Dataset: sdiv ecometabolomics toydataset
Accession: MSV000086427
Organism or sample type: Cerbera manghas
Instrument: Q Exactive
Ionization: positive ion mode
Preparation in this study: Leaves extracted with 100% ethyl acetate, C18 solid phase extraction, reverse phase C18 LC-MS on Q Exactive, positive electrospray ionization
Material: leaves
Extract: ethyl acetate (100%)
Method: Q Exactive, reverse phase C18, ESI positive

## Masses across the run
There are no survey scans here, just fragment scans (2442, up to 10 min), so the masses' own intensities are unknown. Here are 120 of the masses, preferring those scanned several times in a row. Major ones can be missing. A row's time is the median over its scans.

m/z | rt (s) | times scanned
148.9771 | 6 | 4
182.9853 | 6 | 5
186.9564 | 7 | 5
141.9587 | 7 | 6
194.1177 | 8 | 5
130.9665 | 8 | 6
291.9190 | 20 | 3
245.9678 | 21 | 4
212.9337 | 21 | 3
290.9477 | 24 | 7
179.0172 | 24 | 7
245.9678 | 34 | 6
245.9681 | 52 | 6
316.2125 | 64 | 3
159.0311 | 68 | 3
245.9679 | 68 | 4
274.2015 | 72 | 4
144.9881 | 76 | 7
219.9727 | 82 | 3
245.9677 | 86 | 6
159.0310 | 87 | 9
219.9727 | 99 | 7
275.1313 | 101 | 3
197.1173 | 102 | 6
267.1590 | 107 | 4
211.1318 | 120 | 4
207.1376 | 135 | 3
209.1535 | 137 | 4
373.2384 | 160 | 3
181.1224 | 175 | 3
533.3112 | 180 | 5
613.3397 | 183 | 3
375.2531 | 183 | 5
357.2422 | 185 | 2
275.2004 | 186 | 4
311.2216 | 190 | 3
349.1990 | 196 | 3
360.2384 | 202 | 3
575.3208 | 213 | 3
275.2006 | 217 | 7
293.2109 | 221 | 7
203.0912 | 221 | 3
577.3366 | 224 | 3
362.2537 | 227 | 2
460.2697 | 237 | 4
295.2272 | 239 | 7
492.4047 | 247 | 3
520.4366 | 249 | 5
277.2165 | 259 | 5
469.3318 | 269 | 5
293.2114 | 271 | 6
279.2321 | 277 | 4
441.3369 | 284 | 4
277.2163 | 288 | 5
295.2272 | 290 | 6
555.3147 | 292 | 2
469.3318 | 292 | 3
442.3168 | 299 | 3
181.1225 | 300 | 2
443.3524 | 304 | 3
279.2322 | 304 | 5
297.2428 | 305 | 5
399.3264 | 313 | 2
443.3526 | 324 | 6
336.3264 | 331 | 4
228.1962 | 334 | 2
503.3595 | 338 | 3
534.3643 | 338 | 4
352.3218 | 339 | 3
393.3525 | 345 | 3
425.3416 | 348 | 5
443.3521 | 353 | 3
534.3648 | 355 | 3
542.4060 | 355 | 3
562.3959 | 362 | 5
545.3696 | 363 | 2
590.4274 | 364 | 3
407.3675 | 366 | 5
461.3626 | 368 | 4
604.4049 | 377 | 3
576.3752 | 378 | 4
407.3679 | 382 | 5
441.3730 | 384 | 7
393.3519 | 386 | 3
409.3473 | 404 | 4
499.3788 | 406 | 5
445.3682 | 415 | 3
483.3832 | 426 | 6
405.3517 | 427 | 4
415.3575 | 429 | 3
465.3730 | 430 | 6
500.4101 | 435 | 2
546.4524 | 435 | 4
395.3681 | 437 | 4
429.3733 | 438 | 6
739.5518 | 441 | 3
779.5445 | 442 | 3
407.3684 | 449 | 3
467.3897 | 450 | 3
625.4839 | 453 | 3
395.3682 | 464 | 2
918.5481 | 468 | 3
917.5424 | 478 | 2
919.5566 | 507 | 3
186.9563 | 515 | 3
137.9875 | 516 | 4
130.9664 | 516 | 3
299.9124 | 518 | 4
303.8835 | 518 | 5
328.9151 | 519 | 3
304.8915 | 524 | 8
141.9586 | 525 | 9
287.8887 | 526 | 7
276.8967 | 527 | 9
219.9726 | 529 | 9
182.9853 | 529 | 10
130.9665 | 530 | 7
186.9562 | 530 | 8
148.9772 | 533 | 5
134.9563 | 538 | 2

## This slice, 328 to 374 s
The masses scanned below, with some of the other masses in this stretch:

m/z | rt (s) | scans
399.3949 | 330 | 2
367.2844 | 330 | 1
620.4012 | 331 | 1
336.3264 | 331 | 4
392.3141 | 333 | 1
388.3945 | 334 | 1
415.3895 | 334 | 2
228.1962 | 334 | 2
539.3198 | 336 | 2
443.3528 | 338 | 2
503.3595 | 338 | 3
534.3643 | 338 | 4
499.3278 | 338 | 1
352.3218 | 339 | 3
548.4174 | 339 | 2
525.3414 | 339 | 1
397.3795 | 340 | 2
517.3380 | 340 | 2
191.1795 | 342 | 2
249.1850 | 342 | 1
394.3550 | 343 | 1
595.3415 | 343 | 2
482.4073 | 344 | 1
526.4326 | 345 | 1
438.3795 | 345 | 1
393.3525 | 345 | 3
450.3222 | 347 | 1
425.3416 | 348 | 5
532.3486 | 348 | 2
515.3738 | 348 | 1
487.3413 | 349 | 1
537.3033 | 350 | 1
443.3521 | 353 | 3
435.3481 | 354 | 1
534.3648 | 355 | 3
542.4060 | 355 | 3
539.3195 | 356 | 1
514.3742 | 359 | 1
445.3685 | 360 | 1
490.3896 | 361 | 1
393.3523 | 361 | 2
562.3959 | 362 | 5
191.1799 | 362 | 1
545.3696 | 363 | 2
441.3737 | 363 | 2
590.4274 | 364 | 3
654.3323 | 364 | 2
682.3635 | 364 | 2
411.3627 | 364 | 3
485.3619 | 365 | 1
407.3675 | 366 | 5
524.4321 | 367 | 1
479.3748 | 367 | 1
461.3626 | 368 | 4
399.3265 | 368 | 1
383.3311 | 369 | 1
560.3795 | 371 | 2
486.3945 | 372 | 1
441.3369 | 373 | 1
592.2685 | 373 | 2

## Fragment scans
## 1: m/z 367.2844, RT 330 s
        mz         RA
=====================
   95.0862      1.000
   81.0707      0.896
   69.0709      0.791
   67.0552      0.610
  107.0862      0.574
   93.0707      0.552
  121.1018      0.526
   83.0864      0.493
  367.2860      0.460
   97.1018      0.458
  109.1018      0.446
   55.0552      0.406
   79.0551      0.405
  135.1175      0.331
C22H39O4+; most likely C22H38O4 as [M+H]+. No structure assigned. Likely class: Fatty Acyls.
Peak formulas, by exact mass: 367.2860 = C22H39O4+ (precursor); 109.1018 = C8H13+; 107.0862 = C8H11+; 97.1018 = C7H13+; 95.0862 = C7H11+; 93.0707 = C7H9+; 83.0864 = C6H11+; 81.0707 = C6H9+; 79.0551 = C6H7+; 69.0709 = C5H9+; 67.0552 = C5H7+; 55.0552 = C4H7+

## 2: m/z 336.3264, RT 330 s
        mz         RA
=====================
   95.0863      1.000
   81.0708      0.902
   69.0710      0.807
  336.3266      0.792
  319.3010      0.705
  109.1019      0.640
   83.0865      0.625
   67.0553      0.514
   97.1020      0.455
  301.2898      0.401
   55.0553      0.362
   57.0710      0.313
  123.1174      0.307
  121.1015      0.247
The ion is C22H42NO+.
Peak formulas, by exact mass: 336.3266 = C22H42NO+ (precursor); 319.3010 = C22H39O+ loss of NH3; 301.2898 = C22H37+ loss of H2O + NH3; 123.1174 = C9H15+; 109.1019 = C8H13+; 97.1020 = C7H13+; 95.0863 = C7H11+; 83.0865 = C6H11+; 81.0708 = C6H9+; 69.0710 = C5H9+; 67.0553 = C5H7+; 57.0710 = C4H9+; 55.0553 = C4H7+

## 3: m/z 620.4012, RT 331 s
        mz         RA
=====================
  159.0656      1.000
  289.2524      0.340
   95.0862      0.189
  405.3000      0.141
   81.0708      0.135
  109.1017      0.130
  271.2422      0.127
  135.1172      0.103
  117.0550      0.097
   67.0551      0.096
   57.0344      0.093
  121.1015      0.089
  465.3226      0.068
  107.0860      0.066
Low-mass fragments fit 117.0550 C5H9O3+, 109.1017 C8H13+, 107.0860 C8H11+, 95.0862 C7H11+, 81.0708 C6H9+, 67.0551 C5H7+, 57.0344 C3H5O+. Formula: undetermined. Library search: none.

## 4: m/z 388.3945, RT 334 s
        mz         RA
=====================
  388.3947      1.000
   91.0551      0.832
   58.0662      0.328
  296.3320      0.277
N-Benzyldimethylstearyl ammonium, CCCCCCCCCCCCCCCCCC[N+](C)(C)Cc1ccccc1 or a close isomer (C27H50N, [M]+). Likely class: Benzene and substituted derivatives.
Peak formulas, by exact mass: 388.3947 = C27H50N+ (precursor); 296.3320 = C20H42N+ loss of C7H8; 91.0551 = C7H7+; 58.0662 = C3H8N+

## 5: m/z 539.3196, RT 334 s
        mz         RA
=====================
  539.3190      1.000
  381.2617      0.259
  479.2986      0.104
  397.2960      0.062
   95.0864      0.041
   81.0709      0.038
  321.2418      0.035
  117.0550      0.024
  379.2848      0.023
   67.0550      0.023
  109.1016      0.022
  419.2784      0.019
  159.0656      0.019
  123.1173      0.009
C27H48NaO9+; most likely C27H48O9 as [M+Na]+. No structure assigned. Another ion of the same compound would help confirm this.
Peak formulas, by exact mass: 539.3190 = C27H48NaO9+ (precursor); 479.2986 = C25H44NaO7+ loss of C2H4O2; 381.2617 = C20H38NaO5+; 159.0656 = C7H11O4+; 117.0550 = C5H9O3+; 109.1016 = C8H13+; 95.0864 = C7H11+; 81.0709 = C6H9+; 67.0550 = C5H7+

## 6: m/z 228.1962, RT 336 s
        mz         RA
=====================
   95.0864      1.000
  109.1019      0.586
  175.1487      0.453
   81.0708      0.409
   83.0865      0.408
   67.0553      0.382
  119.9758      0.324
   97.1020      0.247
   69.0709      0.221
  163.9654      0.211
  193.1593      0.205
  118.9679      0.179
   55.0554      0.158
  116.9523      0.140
The ion is C13H26NO2+. Likely class: Fatty Acyls.
Peak formulas, by exact mass: 193.1593 = C13H21O+ loss of H2O + NH3; 175.1487 = C13H19+ loss of 2 H2O + NH3; 109.1019 = C8H13+; 97.1020 = C7H13+; 95.0864 = C7H11+; 83.0865 = C6H11+; 81.0708 = C6H9+; 69.0709 = C5H9+; 67.0553 = C5H7+; 55.0554 = C4H7+

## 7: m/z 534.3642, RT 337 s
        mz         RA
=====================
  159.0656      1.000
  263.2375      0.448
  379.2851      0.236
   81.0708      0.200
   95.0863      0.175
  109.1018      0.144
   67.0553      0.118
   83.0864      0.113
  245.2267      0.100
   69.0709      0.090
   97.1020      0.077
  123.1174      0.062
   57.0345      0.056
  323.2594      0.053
Appears at about the same time as scan 5, and together they fit one molecule, C27H48O9, as [M+Na]+ there and [M+NH4]+ here. That would make the ion C27H52NO9+.
Peak formulas, by exact mass: 323.2594 = C20H35O3+; 263.2375 = C18H31O+; 245.2267 = C18H29+; 159.0656 = C7H11O4+; 123.1174 = C9H15+; 109.1018 = C8H13+; 97.1020 = C7H13+; 95.0863 = C7H11+; 83.0864 = C6H11+; 81.0708 = C6H9+; 69.0709 = C5H9+; 67.0553 = C5H7+; 57.0345 = C3H5O+

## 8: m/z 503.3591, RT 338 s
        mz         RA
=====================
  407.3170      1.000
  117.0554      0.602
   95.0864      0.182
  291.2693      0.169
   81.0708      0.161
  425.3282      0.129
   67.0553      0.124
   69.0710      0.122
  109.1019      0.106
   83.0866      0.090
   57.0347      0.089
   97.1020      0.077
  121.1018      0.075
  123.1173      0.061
C27H51O8+; most likely C27H50O8 as [M+H]+. No structure assigned.
Peak formulas, by exact mass: 425.3282 = C25H45O5+ loss of C2H6O3; 407.3170 = C25H43O4+; 291.2693 = C20H35O+; 123.1173 = C9H15+; 117.0554 = C5H9O3+; 109.1019 = C8H13+; 97.1020 = C7H13+; 95.0864 = C7H11+; 83.0866 = C6H11+; 81.0708 = C6H9+; 69.0710 = C5H9+; 67.0553 = C5H7+

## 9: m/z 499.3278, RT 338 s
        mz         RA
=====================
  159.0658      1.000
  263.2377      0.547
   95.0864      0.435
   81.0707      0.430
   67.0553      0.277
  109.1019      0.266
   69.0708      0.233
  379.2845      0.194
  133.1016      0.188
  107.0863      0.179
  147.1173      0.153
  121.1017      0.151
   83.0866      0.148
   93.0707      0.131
C27H47O8+; most likely C27H46O8 as [M+H]+. No structure assigned. Likely class: Glycerolipids.
Peak formulas, by exact mass: 379.2845 = C23H39O4+; 263.2377 = C18H31O+; 159.0658 = C7H11O4+; 109.1019 = C8H13+; 107.0863 = C8H11+; 95.0864 = C7H11+; 93.0707 = C7H9+; 83.0866 = C6H11+; 81.0707 = C6H9+; 69.0708 = C5H9+; 67.0553 = C5H7+
Ranked candidates for C27H46O8 [M+H]+: 2,3-diacetyloxypropyl 12-acetyloxyoctadec-9-enoate, CCCCCCC(CC=CCCCCCCCC(=O)OCC(COC(C)=O)OC(C)=O)OC(C)=O: 0.26; 2,3-diacetyloxypropyl (E)-3-acetyloxyoctadec-9-enoate, CCCCCCCCC=CCCCCCC(CC(=O)OCC(COC(C)=O)OC(C)=O)OC(C)=O: 0.06; other: 0.68

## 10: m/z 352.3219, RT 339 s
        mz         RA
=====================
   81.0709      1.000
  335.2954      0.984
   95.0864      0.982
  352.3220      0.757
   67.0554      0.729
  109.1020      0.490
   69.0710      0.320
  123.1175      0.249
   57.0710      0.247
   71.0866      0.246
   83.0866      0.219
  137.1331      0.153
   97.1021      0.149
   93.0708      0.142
The ion is C22H42NO2+. Likely class: Fatty Acyls.
Peak formulas, by exact mass: 352.3220 = C22H42NO2+ (precursor); 335.2954 = C22H39O2+ loss of NH3; 137.1331 = C10H17+; 123.1175 = C9H15+; 109.1020 = C8H13+; 97.1021 = C7H13+; 95.0864 = C7H11+; 93.0708 = C7H9+; 83.0866 = C6H11+; 81.0709 = C6H9+; 71.0866 = C5H11+; 69.0710 = C5H9+; 67.0554 = C5H7+; 57.0710 = C4H9+

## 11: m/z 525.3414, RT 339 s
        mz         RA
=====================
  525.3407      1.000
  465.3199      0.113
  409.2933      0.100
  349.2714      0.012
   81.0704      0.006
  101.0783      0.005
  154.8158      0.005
Elutes with scan 8, and together they fit one molecule, C27H50O8, as [M+H]+ there and [M+Na]+ here. That would make the ion C27H50NaO8+.
Peak formulas, by exact mass: 525.3407 = C27H50NaO8+ (precursor); 465.3199 = C25H46NaO6+ loss of C2H4O2; 409.2933 = C22H42NaO5+; 349.2714 = C20H38NaO3+; 81.0704 = C6H9+

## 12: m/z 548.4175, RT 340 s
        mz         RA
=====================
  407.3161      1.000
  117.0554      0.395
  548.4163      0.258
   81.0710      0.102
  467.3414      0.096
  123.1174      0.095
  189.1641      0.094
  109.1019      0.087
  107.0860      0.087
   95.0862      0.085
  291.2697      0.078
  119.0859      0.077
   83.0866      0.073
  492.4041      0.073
Tentative composition C27H59NNaO8+. Another ion of the same compound would help confirm this.
Peak formulas, by exact mass: 548.4163 = C27H59NNaO8+ (precursor); 407.3161 = C25H43O4+; 291.2697 = C20H35O+; 189.1641 = C14H21+; 123.1174 = C9H15+; 119.0859 = C9H11+; 117.0554 = C5H9O3+; 109.1019 = C8H13+; 107.0860 = C8H11+; 95.0862 = C7H11+; 83.0866 = C6H11+; 81.0710 = C6H9+

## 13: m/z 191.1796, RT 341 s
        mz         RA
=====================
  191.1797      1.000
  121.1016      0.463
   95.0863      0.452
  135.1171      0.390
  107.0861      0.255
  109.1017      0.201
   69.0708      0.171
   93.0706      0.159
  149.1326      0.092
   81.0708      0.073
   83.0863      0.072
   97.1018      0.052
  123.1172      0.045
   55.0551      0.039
The ion is C14H23+.
Peak formulas, by exact mass: 191.1797 = C14H23+ (precursor); 149.1326 = C11H17+ loss of C3H6; 123.1172 = C9H15+ loss of C5H8; 109.1017 = C8H13+ loss of C6H10; 107.0861 = C8H11+ loss of C6H12; 97.1018 = C7H13+ loss of C7H10; 95.0863 = C7H11+ loss of C7H12; 93.0706 = C7H9+ loss of C7H14; 83.0863 = C6H11+; 81.0708 = C6H9+; 69.0708 = C5H9+; 55.0551 = C4H7+

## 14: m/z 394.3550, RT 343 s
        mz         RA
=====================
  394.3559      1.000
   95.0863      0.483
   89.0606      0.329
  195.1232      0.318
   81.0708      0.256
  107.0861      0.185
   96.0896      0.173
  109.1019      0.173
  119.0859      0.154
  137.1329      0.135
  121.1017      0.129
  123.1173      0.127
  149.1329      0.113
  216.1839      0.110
C21H48NO5+; most likely C21H44O5 as [M+NH4]+. No structure assigned. Likely class: Organooxygen compounds. This scan alone may not settle the call.
Peak formulas, by exact mass: 394.3559 = C21H48NO5+ (precursor); 195.1232 = C8H19O5+; 149.1329 = C11H17+; 137.1329 = C10H17+; 123.1173 = C9H15+; 119.0859 = C9H11+; 109.1019 = C8H13+; 107.0861 = C8H11+; 95.0863 = C7H11+; 81.0708 = C6H9+
Ranked candidates for C21H44O5 [M+NH4]+: 2-[2-[2-(2-tridecoxyethoxy)ethoxy]ethoxy]ethanol, CCCCCCCCCCCCCOCCOCCOCCOCCO: 0.10; 2-[2-[2-(2-tridecan-7-yloxyethoxy)ethoxy]ethoxy]ethanol, CCCCCCC(CCCCCC)OCCOCCOCCOCCO: 0.05; CCCCCCCCCCCC(C)OCCOCCOCCOCCO (in silico): 0.04; other: 0.81

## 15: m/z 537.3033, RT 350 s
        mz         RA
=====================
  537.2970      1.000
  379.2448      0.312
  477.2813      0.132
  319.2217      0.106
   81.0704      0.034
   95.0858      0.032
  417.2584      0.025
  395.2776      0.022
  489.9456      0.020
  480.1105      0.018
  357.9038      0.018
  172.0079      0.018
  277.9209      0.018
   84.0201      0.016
Mass differences fit C2H4O2 to 477.2813. Low-mass fragments fit 95.0858 C7H11+, 81.0704 C6H9+. Formula: undetermined. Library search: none.

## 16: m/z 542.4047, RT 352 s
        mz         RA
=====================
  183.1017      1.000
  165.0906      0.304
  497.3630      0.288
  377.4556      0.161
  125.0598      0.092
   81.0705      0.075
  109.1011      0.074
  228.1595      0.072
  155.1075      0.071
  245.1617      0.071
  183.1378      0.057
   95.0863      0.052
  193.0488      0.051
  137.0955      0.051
Low-mass fragments fit 155.1075 C9H15O2+, 109.1011 C8H13+, 95.0863 C7H11+, 81.0705 C6H9+. Formula: undetermined. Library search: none.

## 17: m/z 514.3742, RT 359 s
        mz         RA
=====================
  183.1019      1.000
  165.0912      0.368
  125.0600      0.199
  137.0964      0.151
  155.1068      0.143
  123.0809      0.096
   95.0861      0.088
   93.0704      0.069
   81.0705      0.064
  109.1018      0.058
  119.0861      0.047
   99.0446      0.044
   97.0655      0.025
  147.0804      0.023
C28H52NO7+; most likely C28H48O7 as [M+NH4]+. No structure assigned.
Peak formulas, by exact mass: 183.1019 = C10H15O3+; 165.0912 = C10H13O2+; 155.1068 = C9H15O2+; 137.0964 = C9H13O+; 125.0600 = C7H9O2+; 123.0809 = C8H11O+; 119.0861 = C9H11+; 109.1018 = C8H13+; 99.0446 = C5H7O2+; 95.0861 = C7H11+; 93.0704 = C7H9+; 81.0705 = C6H9+

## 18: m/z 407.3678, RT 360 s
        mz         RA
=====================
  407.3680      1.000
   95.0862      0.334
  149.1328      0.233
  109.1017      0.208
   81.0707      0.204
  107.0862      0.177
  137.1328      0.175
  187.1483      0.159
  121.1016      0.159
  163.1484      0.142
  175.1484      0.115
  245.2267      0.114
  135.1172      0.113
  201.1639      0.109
The ion is C30H47+.
Peak formulas, by exact mass: 407.3680 = C30H47+ (precursor); 245.2267 = C18H29+; 201.1639 = C15H21+; 187.1483 = C14H19+; 175.1484 = C13H19+; 163.1484 = C12H19+; 149.1328 = C11H17+; 137.1328 = C10H17+; 109.1017 = C8H13+; 107.0862 = C8H11+; 95.0862 = C7H11+; 81.0707 = C6H9+

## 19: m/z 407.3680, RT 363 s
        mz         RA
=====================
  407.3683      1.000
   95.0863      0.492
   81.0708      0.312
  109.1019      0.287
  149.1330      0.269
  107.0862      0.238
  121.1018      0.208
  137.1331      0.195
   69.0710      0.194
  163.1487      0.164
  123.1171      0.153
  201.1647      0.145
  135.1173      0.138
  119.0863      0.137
The ion is C30H47+.
Peak formulas, by exact mass: 407.3683 = C30H47+ (precursor); 201.1647 = C15H21+; 163.1487 = C12H19+; 149.1330 = C11H17+; 137.1331 = C10H17+; 123.1171 = C9H15+; 119.0863 = C9H11+; 109.1019 = C8H13+; 107.0862 = C8H11+; 95.0863 = C7H11+; 81.0708 = C6H9+; 69.0710 = C5H9+

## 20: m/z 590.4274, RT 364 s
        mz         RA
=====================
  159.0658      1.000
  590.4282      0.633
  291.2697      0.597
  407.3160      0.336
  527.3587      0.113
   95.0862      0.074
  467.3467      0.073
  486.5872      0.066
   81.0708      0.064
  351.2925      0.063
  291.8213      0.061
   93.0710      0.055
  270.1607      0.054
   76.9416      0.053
Low-mass fragments fit 95.0862 C7H11+, 93.0710 C7H9+, 81.0708 C6H9+. Formula: undetermined. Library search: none.

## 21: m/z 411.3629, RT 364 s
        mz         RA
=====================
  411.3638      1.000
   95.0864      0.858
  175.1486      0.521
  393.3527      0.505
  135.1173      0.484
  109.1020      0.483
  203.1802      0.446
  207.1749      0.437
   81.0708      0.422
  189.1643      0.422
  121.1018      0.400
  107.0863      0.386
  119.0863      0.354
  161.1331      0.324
The ion is C29H47O+.
Peak formulas, by exact mass: 411.3638 = C29H47O+ (precursor); 393.3527 = C29H45+ loss of H2O; 207.1749 = C14H23O+; 203.1802 = C15H23+; 189.1643 = C14H21+; 175.1486 = C13H19+; 161.1331 = C12H17+; 119.0863 = C9H11+; 109.1020 = C8H13+; 107.0863 = C8H11+; 95.0864 = C7H11+; 81.0708 = C6H9+
Ranked candidates: CC(C)=CCCC(O)C1CCC2(C)C1C(O)CC1C3(C)CCC(O)C(C)(C)C3CCC12C as [M+H-2H2O]+: 0.07; CC1(C)CCC2CCC3(C)C(=CCC4C5(C)CCC(=O)C(C)(C)C5CCC43C)C2C1 as [M+H]+: 0.05; other: 0.88

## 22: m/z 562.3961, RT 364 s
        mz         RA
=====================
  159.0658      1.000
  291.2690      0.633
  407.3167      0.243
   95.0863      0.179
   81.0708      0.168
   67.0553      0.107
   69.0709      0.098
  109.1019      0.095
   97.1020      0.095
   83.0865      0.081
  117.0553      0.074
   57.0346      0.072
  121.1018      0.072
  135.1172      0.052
The ion is C29H56NO9+. Another ion of the same compound would help confirm this.
Peak formulas, by exact mass: 291.2690 = C20H35O+; 159.0658 = C7H11O4+; 117.0553 = C5H9O3+; 109.1019 = C8H13+; 97.1020 = C7H13+; 95.0863 = C7H11+; 83.0865 = C6H11+; 81.0708 = C6H9+; 69.0709 = C5H9+; 67.0553 = C5H7+; 57.0346 = C3H5O+

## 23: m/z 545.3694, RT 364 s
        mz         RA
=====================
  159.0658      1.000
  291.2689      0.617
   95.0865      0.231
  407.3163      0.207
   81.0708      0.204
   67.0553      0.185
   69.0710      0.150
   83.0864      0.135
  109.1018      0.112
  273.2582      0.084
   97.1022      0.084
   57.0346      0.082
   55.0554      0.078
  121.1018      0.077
C29H53O9+; most likely C29H52O9 as [M+H]+. No structure assigned.
Peak formulas, by exact mass: 407.3163 = C25H43O4+; 291.2689 = C20H35O+; 273.2582 = C20H33+; 159.0658 = C7H11O4+; 109.1018 = C8H13+; 97.1022 = C7H13+; 95.0865 = C7H11+; 83.0864 = C6H11+; 81.0708 = C6H9+; 69.0710 = C5H9+; 67.0553 = C5H7+; 57.0346 = C3H5O+; 55.0554 = C4H7+
Ranked candidates for C29H52O9 [M+H]+: CCCCCCCCCCCCCCC(O)CCC(CC(=O)OC(COC(C)=O)COC(C)=O)OC(C)=O: 0.07; CCCCCCCCCCCCC(O)CCCCC(CC(=O)OC(COC(C)=O)COC(C)=O)OC(C)=O (in silico): 0.03; other: 0.90

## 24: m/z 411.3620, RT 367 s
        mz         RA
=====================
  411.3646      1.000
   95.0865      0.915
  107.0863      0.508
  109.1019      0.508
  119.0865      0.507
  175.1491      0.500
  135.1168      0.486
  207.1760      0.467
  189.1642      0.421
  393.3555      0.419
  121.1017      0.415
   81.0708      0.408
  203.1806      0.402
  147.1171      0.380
The ion is C29H47O+. Likely class: Prenol lipids.
Peak formulas, by exact mass: 411.3646 = C29H47O+ (precursor); 207.1760 = C14H23O+; 203.1806 = C15H23+; 189.1642 = C14H21+; 175.1491 = C13H19+; 119.0865 = C9H11+; 109.1019 = C8H13+; 107.0863 = C8H11+; 95.0865 = C7H11+; 81.0708 = C6H9+

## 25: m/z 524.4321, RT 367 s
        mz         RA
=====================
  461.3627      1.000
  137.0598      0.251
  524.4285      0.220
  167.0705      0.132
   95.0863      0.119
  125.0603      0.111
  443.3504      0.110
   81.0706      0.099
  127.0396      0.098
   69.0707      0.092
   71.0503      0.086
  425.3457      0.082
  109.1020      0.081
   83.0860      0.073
Tentative composition C31H58NO5+.
Peak formulas, by exact mass: 524.4285 = C31H58NO5+ (precursor); 461.3627 = C29H49O4+; 443.3504 = C29H47O3+; 167.0705 = C9H11O3+; 137.0598 = C8H9O2+; 127.0396 = C6H7O3+; 125.0603 = C7H9O2+; 109.1020 = C8H13+; 95.0863 = C7H11+; 83.0860 = C6H11+; 81.0706 = C6H9+; 71.0503 = C4H7O+; 69.0707 = C5H9+

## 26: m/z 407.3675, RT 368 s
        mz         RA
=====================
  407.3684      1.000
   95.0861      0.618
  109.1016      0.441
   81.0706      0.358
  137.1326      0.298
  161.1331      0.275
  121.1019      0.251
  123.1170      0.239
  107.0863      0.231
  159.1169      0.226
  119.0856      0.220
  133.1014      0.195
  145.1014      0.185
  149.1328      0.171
The ion is C30H47+.
Peak formulas, by exact mass: 407.3684 = C30H47+ (precursor); 161.1331 = C12H17+; 159.1169 = C12H15+; 149.1328 = C11H17+; 145.1014 = C11H13+; 137.1326 = C10H17+; 123.1170 = C9H15+; 119.0856 = C9H11+; 109.1016 = C8H13+; 107.0863 = C8H11+; 95.0861 = C7H11+; 81.0706 = C6H9+

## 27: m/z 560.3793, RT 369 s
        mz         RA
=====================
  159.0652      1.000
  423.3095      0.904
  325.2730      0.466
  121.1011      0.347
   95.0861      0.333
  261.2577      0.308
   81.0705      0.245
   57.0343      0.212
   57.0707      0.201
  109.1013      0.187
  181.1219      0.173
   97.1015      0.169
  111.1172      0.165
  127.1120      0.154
Low-mass fragments fit 111.1172 C8H15+, 109.1013 C8H13+, 97.1015 C7H13+, 95.0861 C7H11+, 81.0705 C6H9+, 57.0707 C4H9+, 57.0343 C3H5O+. Candidate ion formulas, none certain: C29H54NO9+, score 0.50. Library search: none.

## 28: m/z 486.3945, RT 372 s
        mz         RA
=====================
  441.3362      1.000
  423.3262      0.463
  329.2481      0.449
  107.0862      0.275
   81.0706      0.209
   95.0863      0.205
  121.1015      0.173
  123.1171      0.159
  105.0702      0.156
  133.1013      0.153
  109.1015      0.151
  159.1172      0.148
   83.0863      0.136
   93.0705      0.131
Tentative composition C31H52NO3+.
Peak formulas, by exact mass: 441.3362 = C29H45O3+ loss of C2H7N; 423.3262 = C29H43O2+; 329.2481 = C22H33O2+; 159.1172 = C12H15+; 123.1171 = C9H15+; 109.1015 = C8H13+; 107.0862 = C8H11+; 105.0702 = C8H9+; 95.0863 = C7H11+; 93.0705 = C7H9+; 83.0863 = C6H11+; 81.0706 = C6H9+

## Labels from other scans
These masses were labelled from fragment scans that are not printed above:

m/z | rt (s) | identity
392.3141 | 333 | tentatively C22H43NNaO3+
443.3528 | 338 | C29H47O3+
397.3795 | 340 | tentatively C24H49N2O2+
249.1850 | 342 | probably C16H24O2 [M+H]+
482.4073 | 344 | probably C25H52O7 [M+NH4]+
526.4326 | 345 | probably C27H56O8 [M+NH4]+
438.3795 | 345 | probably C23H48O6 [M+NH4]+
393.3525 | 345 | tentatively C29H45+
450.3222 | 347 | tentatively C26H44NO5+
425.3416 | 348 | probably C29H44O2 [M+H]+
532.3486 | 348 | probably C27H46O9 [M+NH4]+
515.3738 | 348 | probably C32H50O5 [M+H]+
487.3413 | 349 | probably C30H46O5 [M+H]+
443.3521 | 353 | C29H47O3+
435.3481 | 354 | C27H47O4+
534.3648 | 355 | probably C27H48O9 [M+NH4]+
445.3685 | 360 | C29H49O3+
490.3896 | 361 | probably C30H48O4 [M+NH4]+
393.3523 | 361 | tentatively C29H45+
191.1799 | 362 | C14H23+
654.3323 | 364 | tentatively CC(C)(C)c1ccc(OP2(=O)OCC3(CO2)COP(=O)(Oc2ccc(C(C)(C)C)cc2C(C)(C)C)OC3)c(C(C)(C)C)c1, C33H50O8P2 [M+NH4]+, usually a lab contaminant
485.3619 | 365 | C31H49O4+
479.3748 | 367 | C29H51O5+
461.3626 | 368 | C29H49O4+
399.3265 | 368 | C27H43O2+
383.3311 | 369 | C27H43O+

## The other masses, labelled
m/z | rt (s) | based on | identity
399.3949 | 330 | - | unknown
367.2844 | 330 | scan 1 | probably C22H38O4 [M+H]+
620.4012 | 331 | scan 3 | unknown
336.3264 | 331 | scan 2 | C22H42NO+
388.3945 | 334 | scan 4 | N-Benzyldimethylstearyl ammonium or an isomer, C27H50N [M]+, usually a lab contaminant
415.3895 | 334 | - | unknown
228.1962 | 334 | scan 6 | C13H26NO2+
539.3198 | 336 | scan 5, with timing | probably [M+Na]+ of the molecule that gives 534.3643 (C27H48O9)
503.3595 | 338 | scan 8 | probably C27H50O8 [M+H]+
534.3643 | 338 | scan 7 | probably C27H48O9 [M+NH4]+
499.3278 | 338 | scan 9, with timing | probably [M+H-H2O]+ of the molecule that gives 534.3643 (C27H48O9)
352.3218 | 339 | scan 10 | C22H42NO2+
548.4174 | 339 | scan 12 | tentatively C27H59NNaO8+
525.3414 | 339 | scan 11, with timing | probably [M+Na]+ of the molecule that gives 503.3595 (C27H50O8)
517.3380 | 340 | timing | probably [M+H]+ of the molecule that gives 534.3643 (C27H48O9)
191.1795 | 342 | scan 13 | C14H23+
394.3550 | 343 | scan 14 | probably C21H44O5 [M+NH4]+
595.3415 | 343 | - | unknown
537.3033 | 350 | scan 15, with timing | probably [M+Na]+ of the molecule that gives 532.3486 (C27H46O9)
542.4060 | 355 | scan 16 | unknown
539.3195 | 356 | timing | probably [M+Na]+ of the molecule that gives 534.3648 (C27H48O9)
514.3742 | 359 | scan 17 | probably C28H48O7 [M+NH4]+
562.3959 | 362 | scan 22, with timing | probably [M+NH4]+ of the molecule that gives 545.3696 (C29H52O9)
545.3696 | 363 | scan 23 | probably C29H52O9 [M+H]+
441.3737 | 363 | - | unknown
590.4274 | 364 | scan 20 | unknown
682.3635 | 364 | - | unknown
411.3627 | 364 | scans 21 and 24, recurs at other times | C29H47O+ (perhaps background, or a peak's tail)
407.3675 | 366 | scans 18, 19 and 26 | C30H47+
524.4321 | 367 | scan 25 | tentatively C31H58NO5+
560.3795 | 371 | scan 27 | unknown
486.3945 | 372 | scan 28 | tentatively C31H52NO3+
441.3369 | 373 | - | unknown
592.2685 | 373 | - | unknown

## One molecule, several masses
- At 338 s, 2 masses probably come from one molecule, C27H50O8: 503.3595 [M+H]+ and 525.3414 [M+Na]+.
- At 338 s, 4 masses probably come from one molecule, C27H48O9: 534.3643 [M+NH4]+, 517.3380 [M+H]+, 539.3198 [M+Na]+ and 499.3278 [M+H-H2O]+.
- At 348 s, 2 masses probably come from one molecule, C27H46O9: 532.3486 [M+NH4]+ and 537.3033 [M+Na]+.
- At 355 s, 2 masses probably come from one molecule, C27H48O9: 534.3648 [M+NH4]+ and 539.3195 [M+Na]+.
- At 363 s, 2 masses probably come from one molecule, C29H52O9: 545.3696 [M+H]+ and 562.3959 [M+NH4]+.